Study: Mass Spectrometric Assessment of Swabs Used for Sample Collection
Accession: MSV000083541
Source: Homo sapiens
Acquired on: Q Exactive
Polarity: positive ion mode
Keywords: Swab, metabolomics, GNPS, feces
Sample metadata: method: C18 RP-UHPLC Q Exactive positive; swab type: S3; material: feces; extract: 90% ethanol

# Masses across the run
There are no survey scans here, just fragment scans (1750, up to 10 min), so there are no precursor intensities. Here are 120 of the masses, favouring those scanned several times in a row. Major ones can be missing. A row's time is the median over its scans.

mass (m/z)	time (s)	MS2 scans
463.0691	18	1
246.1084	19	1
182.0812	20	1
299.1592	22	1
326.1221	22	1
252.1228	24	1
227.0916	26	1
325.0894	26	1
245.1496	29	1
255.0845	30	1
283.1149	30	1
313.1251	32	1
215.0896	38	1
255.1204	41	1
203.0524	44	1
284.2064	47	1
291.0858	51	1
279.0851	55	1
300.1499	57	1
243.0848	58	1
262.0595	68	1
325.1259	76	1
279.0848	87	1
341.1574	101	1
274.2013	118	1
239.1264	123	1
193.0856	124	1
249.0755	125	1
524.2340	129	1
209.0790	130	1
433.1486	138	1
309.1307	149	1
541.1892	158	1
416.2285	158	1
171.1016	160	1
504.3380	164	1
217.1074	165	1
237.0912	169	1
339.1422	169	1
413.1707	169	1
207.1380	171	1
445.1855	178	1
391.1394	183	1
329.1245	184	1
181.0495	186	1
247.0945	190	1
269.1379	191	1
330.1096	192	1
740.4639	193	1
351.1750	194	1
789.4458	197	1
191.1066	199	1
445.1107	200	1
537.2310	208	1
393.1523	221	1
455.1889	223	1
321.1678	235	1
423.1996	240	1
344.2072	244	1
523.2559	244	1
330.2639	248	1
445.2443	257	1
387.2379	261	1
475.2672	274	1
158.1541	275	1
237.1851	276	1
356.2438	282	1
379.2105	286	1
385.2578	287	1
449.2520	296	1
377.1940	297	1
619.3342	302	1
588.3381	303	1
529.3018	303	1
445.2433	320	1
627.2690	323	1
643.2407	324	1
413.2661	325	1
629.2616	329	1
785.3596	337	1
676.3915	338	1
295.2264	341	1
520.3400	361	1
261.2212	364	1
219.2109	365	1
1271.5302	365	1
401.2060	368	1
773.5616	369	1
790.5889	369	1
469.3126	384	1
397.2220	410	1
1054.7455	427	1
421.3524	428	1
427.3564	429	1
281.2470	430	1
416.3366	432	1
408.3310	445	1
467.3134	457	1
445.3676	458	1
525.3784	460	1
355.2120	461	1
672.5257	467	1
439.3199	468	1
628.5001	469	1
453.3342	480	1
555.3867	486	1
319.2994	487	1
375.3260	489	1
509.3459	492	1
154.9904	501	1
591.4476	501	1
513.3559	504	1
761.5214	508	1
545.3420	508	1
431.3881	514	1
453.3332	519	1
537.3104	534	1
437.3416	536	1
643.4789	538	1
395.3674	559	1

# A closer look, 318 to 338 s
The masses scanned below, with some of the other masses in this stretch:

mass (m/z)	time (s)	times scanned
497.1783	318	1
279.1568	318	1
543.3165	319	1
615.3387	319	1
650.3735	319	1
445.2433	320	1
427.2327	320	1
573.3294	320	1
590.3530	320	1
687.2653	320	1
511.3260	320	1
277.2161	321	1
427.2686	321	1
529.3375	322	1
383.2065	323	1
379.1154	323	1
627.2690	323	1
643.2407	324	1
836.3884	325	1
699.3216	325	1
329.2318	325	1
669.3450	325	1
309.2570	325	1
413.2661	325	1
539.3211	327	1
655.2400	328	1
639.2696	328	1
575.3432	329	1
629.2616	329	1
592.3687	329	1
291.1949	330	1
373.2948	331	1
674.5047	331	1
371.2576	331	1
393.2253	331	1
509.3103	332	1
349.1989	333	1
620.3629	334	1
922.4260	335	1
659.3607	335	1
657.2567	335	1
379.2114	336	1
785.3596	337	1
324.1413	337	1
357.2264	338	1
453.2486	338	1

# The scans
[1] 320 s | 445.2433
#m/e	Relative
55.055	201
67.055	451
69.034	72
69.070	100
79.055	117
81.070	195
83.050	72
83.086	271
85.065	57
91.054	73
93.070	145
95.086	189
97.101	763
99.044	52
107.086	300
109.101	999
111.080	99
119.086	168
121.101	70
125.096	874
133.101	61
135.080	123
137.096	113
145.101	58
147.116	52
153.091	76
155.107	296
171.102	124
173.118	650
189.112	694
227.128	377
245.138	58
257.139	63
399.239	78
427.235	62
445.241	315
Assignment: Ion formula probably C22H37O9+. (p = 0.88).
Peak assignments:
55.055 = C4H7+
67.055 = C5H7+
69.034 = C4H5O+
69.070 = C5H9+
79.055 = C6H7+
81.070 = C6H9+
83.050 = C5H7O+
83.086 = C6H11+
85.065 = C5H9O+
91.054 = C7H7+
93.070 = C7H9+
95.086 = C7H11+
97.101 = C7H13+
99.044 = C5H7O2+
107.086 = C8H11+
109.101 = C8H13+
111.080 = C7H11O+
119.086 = C9H11+
133.101 = C10H13+
135.080 = C9H11O+
137.096 = C9H13O+
145.101 = C11H13+
147.116 = C11H15+
153.091 = C9H13O2+
155.107 = C9H15O2+
171.102 = C9H15O3+
173.118 = C9H17O3+
189.112 = C9H17O4+
227.128 = C12H19O4+
245.138 = C12H21O5+
257.139 = C13H21O5+
399.239 = C21H35O7+ loss of CH2O2
427.235 = C22H35O8+ loss of H2O
445.241 = C22H37O9+ precursor

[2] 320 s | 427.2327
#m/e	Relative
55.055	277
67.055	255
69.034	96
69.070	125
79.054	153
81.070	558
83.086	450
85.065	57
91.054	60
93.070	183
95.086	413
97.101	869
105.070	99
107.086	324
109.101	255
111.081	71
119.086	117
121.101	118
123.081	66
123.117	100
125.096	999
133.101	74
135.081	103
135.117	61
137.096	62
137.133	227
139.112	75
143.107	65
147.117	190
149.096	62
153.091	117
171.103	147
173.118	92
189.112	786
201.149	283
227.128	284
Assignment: Ion formula probably C22H35O8+. Another ion of the same compound would help confirm this. (p = 0.73).
Peak assignments:
55.055 = C4H7+
67.055 = C5H7+
69.034 = C4H5O+
69.070 = C5H9+
79.054 = C6H7+
81.070 = C6H9+
83.086 = C6H11+
85.065 = C5H9O+
91.054 = C7H7+
93.070 = C7H9+
95.086 = C7H11+
97.101 = C7H13+
105.070 = C8H9+
107.086 = C8H11+
109.101 = C8H13+
111.081 = C7H11O+
119.086 = C9H11+
123.081 = C8H11O+
123.117 = C9H15+
133.101 = C10H13+
135.081 = C9H11O+
135.117 = C10H15+
137.096 = C9H13O+
137.133 = C10H17+
139.112 = C9H15O+
143.107 = C8H15O2+
147.117 = C11H15+
149.096 = C10H13O+
153.091 = C9H13O2+
171.103 = C9H15O3+
173.118 = C9H17O3+
189.112 = C9H17O4+
201.149 = C11H21O3+
227.128 = C12H19O4+

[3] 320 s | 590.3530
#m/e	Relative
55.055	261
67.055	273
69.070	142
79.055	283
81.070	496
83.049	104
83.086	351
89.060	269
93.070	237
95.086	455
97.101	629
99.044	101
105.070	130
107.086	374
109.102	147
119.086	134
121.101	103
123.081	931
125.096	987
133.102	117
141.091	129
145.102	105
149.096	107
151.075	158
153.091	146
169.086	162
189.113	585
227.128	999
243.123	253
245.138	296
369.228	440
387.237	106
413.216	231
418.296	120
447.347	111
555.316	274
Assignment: Ion formula probably C29H52NO11+. (p = 0.67).
Peak assignments:
55.055 = C4H7+
67.055 = C5H7+
69.070 = C5H9+
79.055 = C6H7+
81.070 = C6H9+
83.049 = C5H7O+
83.086 = C6H11+
89.060 = C4H9O2+
93.070 = C7H9+
95.086 = C7H11+
97.101 = C7H13+
99.044 = C5H7O2+
105.070 = C8H9+
107.086 = C8H11+
109.102 = C8H13+
119.086 = C9H11+
123.081 = C8H11O+
133.102 = C10H13+
141.091 = C8H13O2+
145.102 = C11H13+
149.096 = C10H13O+
151.075 = C9H11O2+
153.091 = C9H13O2+
169.086 = C9H13O3+
189.113 = C9H17O4+
227.128 = C12H19O4+
243.123 = C12H19O5+
245.138 = C12H21O5+
369.228 = C20H33O6+
387.237 = C20H35O7+
413.216 = C21H33O8+
447.347 = C28H47O4+
555.316 = C29H47O10+ loss of H2O + NH3

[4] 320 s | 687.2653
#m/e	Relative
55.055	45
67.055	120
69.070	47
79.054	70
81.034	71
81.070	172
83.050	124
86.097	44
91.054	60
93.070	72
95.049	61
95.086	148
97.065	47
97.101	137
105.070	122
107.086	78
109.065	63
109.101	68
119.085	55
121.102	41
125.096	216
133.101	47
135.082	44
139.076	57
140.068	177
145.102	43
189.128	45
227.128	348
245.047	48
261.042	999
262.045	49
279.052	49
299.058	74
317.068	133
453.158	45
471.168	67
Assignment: Low-mass fragments fit 139.076 C8H11O2+, 119.085 C9H11+, 109.101 C8H13+, 109.065 C7H9O+, 107.086 C8H11+, 105.070 C8H9+, 97.101 C7H13+, 95.086 C7H11+, 95.049 C6H7O+, 93.070 C7H9+, 91.054 C7H7+, 83.050 C5H7O+, 81.070 C6H9+, 81.034 C5H5O+, 79.054 C6H7+, 67.055 C5H7+. Formula candidates: C36H39N4O10+, score 0.11.

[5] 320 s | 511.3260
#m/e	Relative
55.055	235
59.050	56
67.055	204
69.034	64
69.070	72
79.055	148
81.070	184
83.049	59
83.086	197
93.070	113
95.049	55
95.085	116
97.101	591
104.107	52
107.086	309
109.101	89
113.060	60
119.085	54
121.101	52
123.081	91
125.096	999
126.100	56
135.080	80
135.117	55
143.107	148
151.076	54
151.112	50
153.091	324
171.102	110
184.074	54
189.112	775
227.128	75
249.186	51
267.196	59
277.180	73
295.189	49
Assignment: Likely formula C28H46O8 ([M+H]+, ion C28H47O8+). (p = 0.75).
Peak assignments:
55.055 = C4H7+
59.050 = C3H7O+
67.055 = C5H7+
69.034 = C4H5O+
69.070 = C5H9+
79.055 = C6H7+
81.070 = C6H9+
83.049 = C5H7O+
83.086 = C6H11+
93.070 = C7H9+
95.049 = C6H7O+
95.085 = C7H11+
97.101 = C7H13+
107.086 = C8H11+
109.101 = C8H13+
113.060 = C6H9O2+
119.085 = C9H11+
123.081 = C8H11O+
135.080 = C9H11O+
135.117 = C10H15+
143.107 = C8H15O2+
151.076 = C9H11O2+
151.112 = C10H15O+
153.091 = C9H13O2+
171.102 = C9H15O3+
189.112 = C9H17O4+
227.128 = C12H19O4+
249.186 = C16H25O2+
267.196 = C16H27O3+
277.180 = C17H25O3+

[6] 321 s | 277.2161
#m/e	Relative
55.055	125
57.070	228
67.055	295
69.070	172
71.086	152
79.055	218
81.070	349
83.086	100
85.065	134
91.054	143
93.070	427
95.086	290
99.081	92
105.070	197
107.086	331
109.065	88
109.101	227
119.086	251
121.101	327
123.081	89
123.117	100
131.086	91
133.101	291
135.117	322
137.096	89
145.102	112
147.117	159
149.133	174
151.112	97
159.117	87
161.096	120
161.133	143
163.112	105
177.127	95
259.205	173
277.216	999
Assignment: Ion formula C18H29O2+; adduct and structure open. (p = 1.00).
Peak assignments:
55.055 = C4H7+
57.070 = C4H9+
67.055 = C5H7+
69.070 = C5H9+
71.086 = C5H11+
79.055 = C6H7+
81.070 = C6H9+
83.086 = C6H11+
85.065 = C5H9O+
91.054 = C7H7+
93.070 = C7H9+
95.086 = C7H11+
99.081 = C6H11O+
105.070 = C8H9+
107.086 = C8H11+
109.065 = C7H9O+
109.101 = C8H13+
119.086 = C9H11+
123.081 = C8H11O+
123.117 = C9H15+
131.086 = C10H11+
133.101 = C10H13+
135.117 = C10H15+
137.096 = C9H13O+
145.102 = C11H13+
147.117 = C11H15+
149.133 = C11H17+
151.112 = C10H15O+
159.117 = C12H15+
161.096 = C11H13O+
161.133 = C12H17+
163.112 = C11H15O+
177.127 = C12H17O+
259.205 = C18H27O+ loss of H2O
277.216 = C18H29O2+ precursor

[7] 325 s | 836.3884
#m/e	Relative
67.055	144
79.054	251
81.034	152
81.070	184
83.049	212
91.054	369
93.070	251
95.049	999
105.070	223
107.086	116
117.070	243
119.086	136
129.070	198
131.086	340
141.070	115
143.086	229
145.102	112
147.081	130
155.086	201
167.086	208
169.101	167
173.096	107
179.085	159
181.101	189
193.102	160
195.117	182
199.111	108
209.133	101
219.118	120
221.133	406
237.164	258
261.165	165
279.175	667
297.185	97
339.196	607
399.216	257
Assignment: Low-mass fragments fit 169.101 C13H13+, 155.086 C12H11+, 145.102 C11H13+, 143.086 C11H11+, 141.070 C11H9+, 131.086 C10H11+, 129.070 C10H9+, 119.086 C9H11+, 117.070 C9H9+, 107.086 C8H11+, 105.070 C8H9+, 95.049 C6H7O+, 93.070 C7H9+, 91.054 C7H7+, 83.049 C5H7O+, 81.070 C6H9+, 81.034 C5H5O+, 79.054 C6H7+, 67.055 C5H7+. Often a marker: 91.054 (benzyl or tropylium); isomers are possible.

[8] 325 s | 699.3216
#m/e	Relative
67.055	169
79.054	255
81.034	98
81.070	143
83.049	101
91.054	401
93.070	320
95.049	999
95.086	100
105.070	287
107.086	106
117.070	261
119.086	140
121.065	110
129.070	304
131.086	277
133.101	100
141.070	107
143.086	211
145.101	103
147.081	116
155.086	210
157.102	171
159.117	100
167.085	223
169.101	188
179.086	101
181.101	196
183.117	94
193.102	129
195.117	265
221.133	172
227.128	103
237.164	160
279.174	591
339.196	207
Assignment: Ion formula probably C34H51O15+. (p = 0.78).
Peak assignments:
67.055 = C5H7+
79.054 = C6H7+
81.034 = C5H5O+
81.070 = C6H9+
83.049 = C5H7O+
91.054 = C7H7+
93.070 = C7H9+
95.049 = C6H7O+
95.086 = C7H11+
105.070 = C8H9+
107.086 = C8H11+
117.070 = C9H9+
119.086 = C9H11+
121.065 = C8H9O+
129.070 = C10H9+
131.086 = C10H11+
133.101 = C10H13+
141.070 = C11H9+
143.086 = C11H11+
145.101 = C11H13+
147.081 = C10H11O+
155.086 = C12H11+
157.102 = C12H13+
159.117 = C12H15+
167.085 = C13H11+
169.101 = C13H13+
179.086 = C14H11+
181.101 = C14H13+
183.117 = C14H15+
193.102 = C15H13+
195.117 = C15H15+
221.133 = C17H17+
227.128 = C12H19O4+
237.164 = C18H21+
279.174 = C20H23O+
339.196 = C22H27O3+

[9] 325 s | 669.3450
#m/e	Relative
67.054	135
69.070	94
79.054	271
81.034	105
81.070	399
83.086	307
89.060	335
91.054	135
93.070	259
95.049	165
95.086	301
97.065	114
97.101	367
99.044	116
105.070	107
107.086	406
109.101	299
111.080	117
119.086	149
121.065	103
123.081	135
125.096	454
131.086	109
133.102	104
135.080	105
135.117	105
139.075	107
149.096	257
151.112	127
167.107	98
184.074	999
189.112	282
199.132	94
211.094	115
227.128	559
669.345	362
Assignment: Low-mass fragments fit 167.107 C10H15O2+, 151.112 C10H15O+, 149.096 C10H13O+, 135.117 C10H15+, 135.080 C9H11O+, 133.102 C10H13+, 131.086 C10H11+, 123.081 C8H11O+, 121.065 C8H9O+, 119.086 C9H11+, 111.080 C7H11O+, 109.101 C8H13+, 107.086 C8H11+, 105.070 C8H9+, 99.044 C5H7O2+, 97.101 C7H13+, 97.065 C6H9O+, 95.086 C7H11+, 95.049 C6H7O+, 93.070 C7H9+, 91.054 C7H7+, 89.060 C4H9O2+, 83.086 C6H11+, 81.070 C6H9+, 81.034 C5H5O+, 79.054 C6H7+, 69.070 C5H9+, 67.054 C5H7+. Often a marker: 89.060 (polyethylene glycol unit); isomers are possible. Formula candidates: C32H54NaO13+, score 0.27.

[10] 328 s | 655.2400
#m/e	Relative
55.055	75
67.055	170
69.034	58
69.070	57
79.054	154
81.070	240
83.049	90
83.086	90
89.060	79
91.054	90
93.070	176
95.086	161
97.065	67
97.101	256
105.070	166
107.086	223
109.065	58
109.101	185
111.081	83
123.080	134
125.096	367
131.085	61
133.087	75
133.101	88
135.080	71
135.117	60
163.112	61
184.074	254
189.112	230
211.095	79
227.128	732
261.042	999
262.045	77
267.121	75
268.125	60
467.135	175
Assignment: Low-mass fragments fit 163.112 C11H15O+, 135.117 C10H15+, 133.101 C10H13+, 133.087 C6H13O3+, 131.085 C10H11+, 123.080 C8H11O+, 111.081 C7H11O+, 109.101 C8H13+, 109.065 C7H9O+, 107.086 C8H11+, 105.070 C8H9+, 97.101 C7H13+, 97.065 C6H9O+, 95.086 C7H11+, 93.070 C7H9+, 91.054 C7H7+, 89.060 C4H9O2+, 83.086 C6H11+, 83.049 C5H7O+, 81.070 C6H9+, 79.054 C6H7+, 69.070 C5H9+, 69.034 C4H5O+, 67.055 C5H7+, 55.055 C4H7+.

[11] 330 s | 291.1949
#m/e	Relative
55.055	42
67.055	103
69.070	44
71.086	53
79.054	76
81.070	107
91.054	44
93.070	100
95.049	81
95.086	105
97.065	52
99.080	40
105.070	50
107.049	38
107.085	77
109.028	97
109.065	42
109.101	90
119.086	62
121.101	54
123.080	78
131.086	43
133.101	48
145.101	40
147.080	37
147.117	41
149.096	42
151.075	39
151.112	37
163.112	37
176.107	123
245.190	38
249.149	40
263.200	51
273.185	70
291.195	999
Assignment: Ion formula C18H27O3+; adduct and structure open. (p = 1.00).
Peak assignments:
55.055 = C4H7+
67.055 = C5H7+
69.070 = C5H9+
71.086 = C5H11+
79.054 = C6H7+
81.070 = C6H9+
91.054 = C7H7+
93.070 = C7H9+
95.049 = C6H7O+
95.086 = C7H11+
97.065 = C6H9O+
99.080 = C6H11O+
105.070 = C8H9+
107.049 = C7H7O+
107.085 = C8H11+
109.028 = C6H5O2+
109.065 = C7H9O+
109.101 = C8H13+
119.086 = C9H11+
123.080 = C8H11O+
131.086 = C10H11+
133.101 = C10H13+
145.101 = C11H13+
147.080 = C10H11O+
147.117 = C11H15+
149.096 = C10H13O+
151.075 = C9H11O2+
151.112 = C10H15O+
163.112 = C11H15O+
245.190 = C17H25O+ loss of CH2O2
249.149 = C15H21O3+ loss of C3H6
263.200 = C17H27O2+ loss of CO
273.185 = C18H25O2+ loss of H2O
291.195 = C18H27O3+ precursor

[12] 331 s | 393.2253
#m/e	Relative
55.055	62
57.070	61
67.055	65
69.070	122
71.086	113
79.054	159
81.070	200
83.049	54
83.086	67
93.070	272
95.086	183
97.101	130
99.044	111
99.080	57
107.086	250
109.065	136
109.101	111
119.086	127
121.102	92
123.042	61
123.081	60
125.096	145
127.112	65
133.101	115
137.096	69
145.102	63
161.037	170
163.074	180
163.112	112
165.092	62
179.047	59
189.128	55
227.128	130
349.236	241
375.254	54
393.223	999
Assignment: Mass differences fit CO2 to 349.236. Low-mass fragments fit 165.092 C10H13O2+, 163.112 C11H15O+, 145.102 C11H13+, 137.096 C9H13O+, 133.101 C10H13+, 127.112 C8H15O+, 123.081 C8H11O+, 119.086 C9H11+, 109.101 C8H13+, 109.065 C7H9O+, 107.086 C8H11+, 99.080 C6H11O+, 99.044 C5H7O2+, 97.101 C7H13+, 95.086 C7H11+, 93.070 C7H9+, 83.086 C6H11+, 83.049 C5H7O+, 81.070 C6H9+, 79.054 C6H7+, 71.086 C5H11+, 69.070 C5H9+, 67.055 C5H7+, 57.070 C4H9+, 55.055 C4H7+. Formula candidates: C20H34NaO6+, score 0.14.

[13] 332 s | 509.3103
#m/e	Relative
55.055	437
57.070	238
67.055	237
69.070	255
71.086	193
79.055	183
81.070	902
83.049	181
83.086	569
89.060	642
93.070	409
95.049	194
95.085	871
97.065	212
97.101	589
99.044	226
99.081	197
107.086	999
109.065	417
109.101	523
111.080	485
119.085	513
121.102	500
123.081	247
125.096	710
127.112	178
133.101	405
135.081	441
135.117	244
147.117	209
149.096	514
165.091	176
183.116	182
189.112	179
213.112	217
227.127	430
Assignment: Formula candidates: C28H45O8+, score 0.87. Assuming C28H45O8+: fragment formulas: 213.112 C11H17O4+, 189.112 C9H17O4+, 183.116 C14H15+, 165.091 C10H13O2+, 149.096 C10H13O+, 147.117 C11H15+, 135.117 C10H15+, 135.081 C9H11O+, 133.101 C10H13+, 127.112 C8H15O+, 123.081 C8H11O+, 119.085 C9H11+, 111.080 C7H11O+, 109.101 C8H13+, 109.065 C7H9O+, 107.086 C8H11+, 99.081 C6H11O+, 99.044 C5H7O2+, 97.101 C7H13+, 97.065 C6H9O+, 95.085 C7H11+, 95.049 C6H7O+, 93.070 C7H9+, 83.086 C6H11+, 83.049 C5H7O+, 81.070 C6H9+, 79.055 C6H7+, 71.086 C5H11+, 69.070 C5H9+, 67.055 C5H7+, 57.070 C4H9+, 55.055 C4H7+. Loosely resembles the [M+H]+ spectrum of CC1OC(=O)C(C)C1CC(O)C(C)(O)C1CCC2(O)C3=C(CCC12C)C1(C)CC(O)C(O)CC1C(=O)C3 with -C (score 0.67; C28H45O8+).

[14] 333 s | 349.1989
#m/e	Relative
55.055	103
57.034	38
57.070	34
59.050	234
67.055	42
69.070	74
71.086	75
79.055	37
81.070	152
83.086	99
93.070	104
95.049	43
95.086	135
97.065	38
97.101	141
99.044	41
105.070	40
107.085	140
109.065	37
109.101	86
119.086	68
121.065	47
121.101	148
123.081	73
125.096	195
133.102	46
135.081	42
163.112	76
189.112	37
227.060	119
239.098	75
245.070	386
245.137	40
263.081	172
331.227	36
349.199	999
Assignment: Ion formula probably C18H30NaO5+. Another ion of the same compound would help confirm this. (p = 0.81).
Peak assignments:
55.055 = C4H7+
57.034 = C3H5O+
57.070 = C4H9+
59.050 = C3H7O+
67.055 = C5H7+
69.070 = C5H9+
71.086 = C5H11+
79.055 = C6H7+
81.070 = C6H9+
83.086 = C6H11+
93.070 = C7H9+
95.049 = C6H7O+
95.086 = C7H11+
97.065 = C6H9O+
97.101 = C7H13+
99.044 = C5H7O2+
105.070 = C8H9+
107.085 = C8H11+
109.065 = C7H9O+
109.101 = C8H13+
119.086 = C9H11+
121.065 = C8H9O+
123.081 = C8H11O+
133.102 = C10H13+
135.081 = C9H11O+
163.112 = C11H15O+
189.112 = C9H17O4+
245.137 = C10H22NaO5+
349.199 = C18H30NaO5+ precursor

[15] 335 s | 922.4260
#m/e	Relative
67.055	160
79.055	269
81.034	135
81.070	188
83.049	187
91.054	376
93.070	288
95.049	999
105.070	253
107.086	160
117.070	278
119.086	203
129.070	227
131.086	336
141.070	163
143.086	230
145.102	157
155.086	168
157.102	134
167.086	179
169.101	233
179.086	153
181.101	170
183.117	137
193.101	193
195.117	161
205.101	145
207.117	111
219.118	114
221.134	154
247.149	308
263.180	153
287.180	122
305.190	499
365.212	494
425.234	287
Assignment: Low-mass fragments fit 169.101 C13H13+, 157.102 C12H13+, 155.086 C12H11+, 145.102 C11H13+, 143.086 C11H11+, 141.070 C11H9+, 131.086 C10H11+, 129.070 C10H9+, 119.086 C9H11+, 117.070 C9H9+, 107.086 C8H11+, 105.070 C8H9+, 95.049 C6H7O+, 93.070 C7H9+, 91.054 C7H7+, 83.049 C5H7O+, 81.070 C6H9+, 81.034 C5H5O+, 79.055 C6H7+, 67.055 C5H7+. Often a marker: 91.054 (benzyl or tropylium); isomers are possible.

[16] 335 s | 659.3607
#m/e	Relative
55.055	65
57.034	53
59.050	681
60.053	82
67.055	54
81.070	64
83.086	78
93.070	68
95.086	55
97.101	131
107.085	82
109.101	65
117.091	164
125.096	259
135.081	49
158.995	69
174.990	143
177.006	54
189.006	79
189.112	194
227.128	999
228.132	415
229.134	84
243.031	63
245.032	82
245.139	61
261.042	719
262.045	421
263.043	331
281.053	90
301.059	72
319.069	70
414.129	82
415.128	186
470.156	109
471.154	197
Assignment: Ion formula probably C31H56NaO13+. This spectrum alone may not be enough to confirm it. (p = 0.65).
Peak assignments:
55.055 = C4H7+
57.034 = C3H5O+
59.050 = C3H7O+
67.055 = C5H7+
81.070 = C6H9+
83.086 = C6H11+
93.070 = C7H9+
95.086 = C7H11+
97.101 = C7H13+
107.085 = C8H11+
109.101 = C8H13+
117.091 = C6H13O2+
135.081 = C9H11O+
189.112 = C9H17O4+
227.128 = C12H19O4+
245.139 = C12H21O5+

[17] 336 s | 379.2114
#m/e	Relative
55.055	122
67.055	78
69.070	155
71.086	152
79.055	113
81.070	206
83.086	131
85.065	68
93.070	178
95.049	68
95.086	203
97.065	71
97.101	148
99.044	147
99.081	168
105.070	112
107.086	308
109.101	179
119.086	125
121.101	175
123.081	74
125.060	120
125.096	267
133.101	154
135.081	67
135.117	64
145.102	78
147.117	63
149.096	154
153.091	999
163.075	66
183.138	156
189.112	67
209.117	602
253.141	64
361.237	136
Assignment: Formula candidates: C21H31O6+, score 0.85. Assuming C21H31O6+: fragments: 209.117 C12H17O3+, 189.112 C9H17O4+, 183.138 C11H19O2+, 163.075 C10H11O2+, 153.091 C9H13O2+, 149.096 C10H13O+, 147.117 C11H15+, 145.102 C11H13+, 135.117 C10H15+, 135.081 C9H11O+, 133.101 C10H13+, 125.060 C7H9O2+, 123.081 C8H11O+, 119.086 C9H11+, 109.101 C8H13+, 107.086 C8H11+, 105.070 C8H9+, 99.081 C6H11O+, 99.044 C5H7O2+, 97.101 C7H13+, 97.065 C6H9O+, 95.086 C7H11+, 95.049 C6H7O+, 93.070 C7H9+, 85.065 C5H9O+, 83.086 C6H11+, 81.070 C6H9+, 79.055 C6H7+, 71.086 C5H11+, 69.070 C5H9+, 67.055 C5H7+, 55.055 C4H7+.

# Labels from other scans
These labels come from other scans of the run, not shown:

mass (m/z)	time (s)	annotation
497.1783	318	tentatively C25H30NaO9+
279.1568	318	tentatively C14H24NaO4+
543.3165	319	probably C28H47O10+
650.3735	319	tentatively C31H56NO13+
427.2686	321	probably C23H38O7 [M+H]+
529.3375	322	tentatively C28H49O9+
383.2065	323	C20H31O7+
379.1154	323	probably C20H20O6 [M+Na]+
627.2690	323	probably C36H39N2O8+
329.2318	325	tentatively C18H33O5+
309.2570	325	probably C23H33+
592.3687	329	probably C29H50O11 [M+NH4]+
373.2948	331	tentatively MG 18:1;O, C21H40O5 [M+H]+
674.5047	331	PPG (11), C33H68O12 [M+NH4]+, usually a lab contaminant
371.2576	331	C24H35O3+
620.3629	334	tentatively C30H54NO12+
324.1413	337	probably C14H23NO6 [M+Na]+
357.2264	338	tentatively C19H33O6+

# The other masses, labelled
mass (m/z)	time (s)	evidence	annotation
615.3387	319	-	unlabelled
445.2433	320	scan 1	tentatively C22H37O9+
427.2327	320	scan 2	tentatively C22H35O8+
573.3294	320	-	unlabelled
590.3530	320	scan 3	tentatively C29H52NO11+
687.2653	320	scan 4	unlabelled
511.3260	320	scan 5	probably C28H46O8 [M+H]+
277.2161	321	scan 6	C18H29O2+
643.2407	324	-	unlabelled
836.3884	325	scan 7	unlabelled
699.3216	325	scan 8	tentatively C34H51O15+
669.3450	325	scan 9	unlabelled
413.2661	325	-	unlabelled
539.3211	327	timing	probably [M+H-2H2O]+ of the molecule that gives 592.3687 (C29H50O11)
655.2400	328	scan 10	unlabelled
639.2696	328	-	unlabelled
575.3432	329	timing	probably [M+H]+ of the molecule that gives 592.3687 (C29H50O11)
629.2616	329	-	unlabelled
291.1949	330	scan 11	C18H27O3+
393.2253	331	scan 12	unlabelled
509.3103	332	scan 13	unlabelled
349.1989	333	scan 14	tentatively C18H30NaO5+
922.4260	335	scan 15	unlabelled
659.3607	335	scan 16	tentatively C31H56NaO13+
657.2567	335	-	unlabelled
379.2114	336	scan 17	unlabelled
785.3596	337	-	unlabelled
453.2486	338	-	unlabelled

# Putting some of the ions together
- At 329 s, 3 masses probably come from one molecule, C29H50O11: 592.3687 [M+NH4]+, 575.3432 [M+H]+ and 539.3211 [M+H-2H2O]+.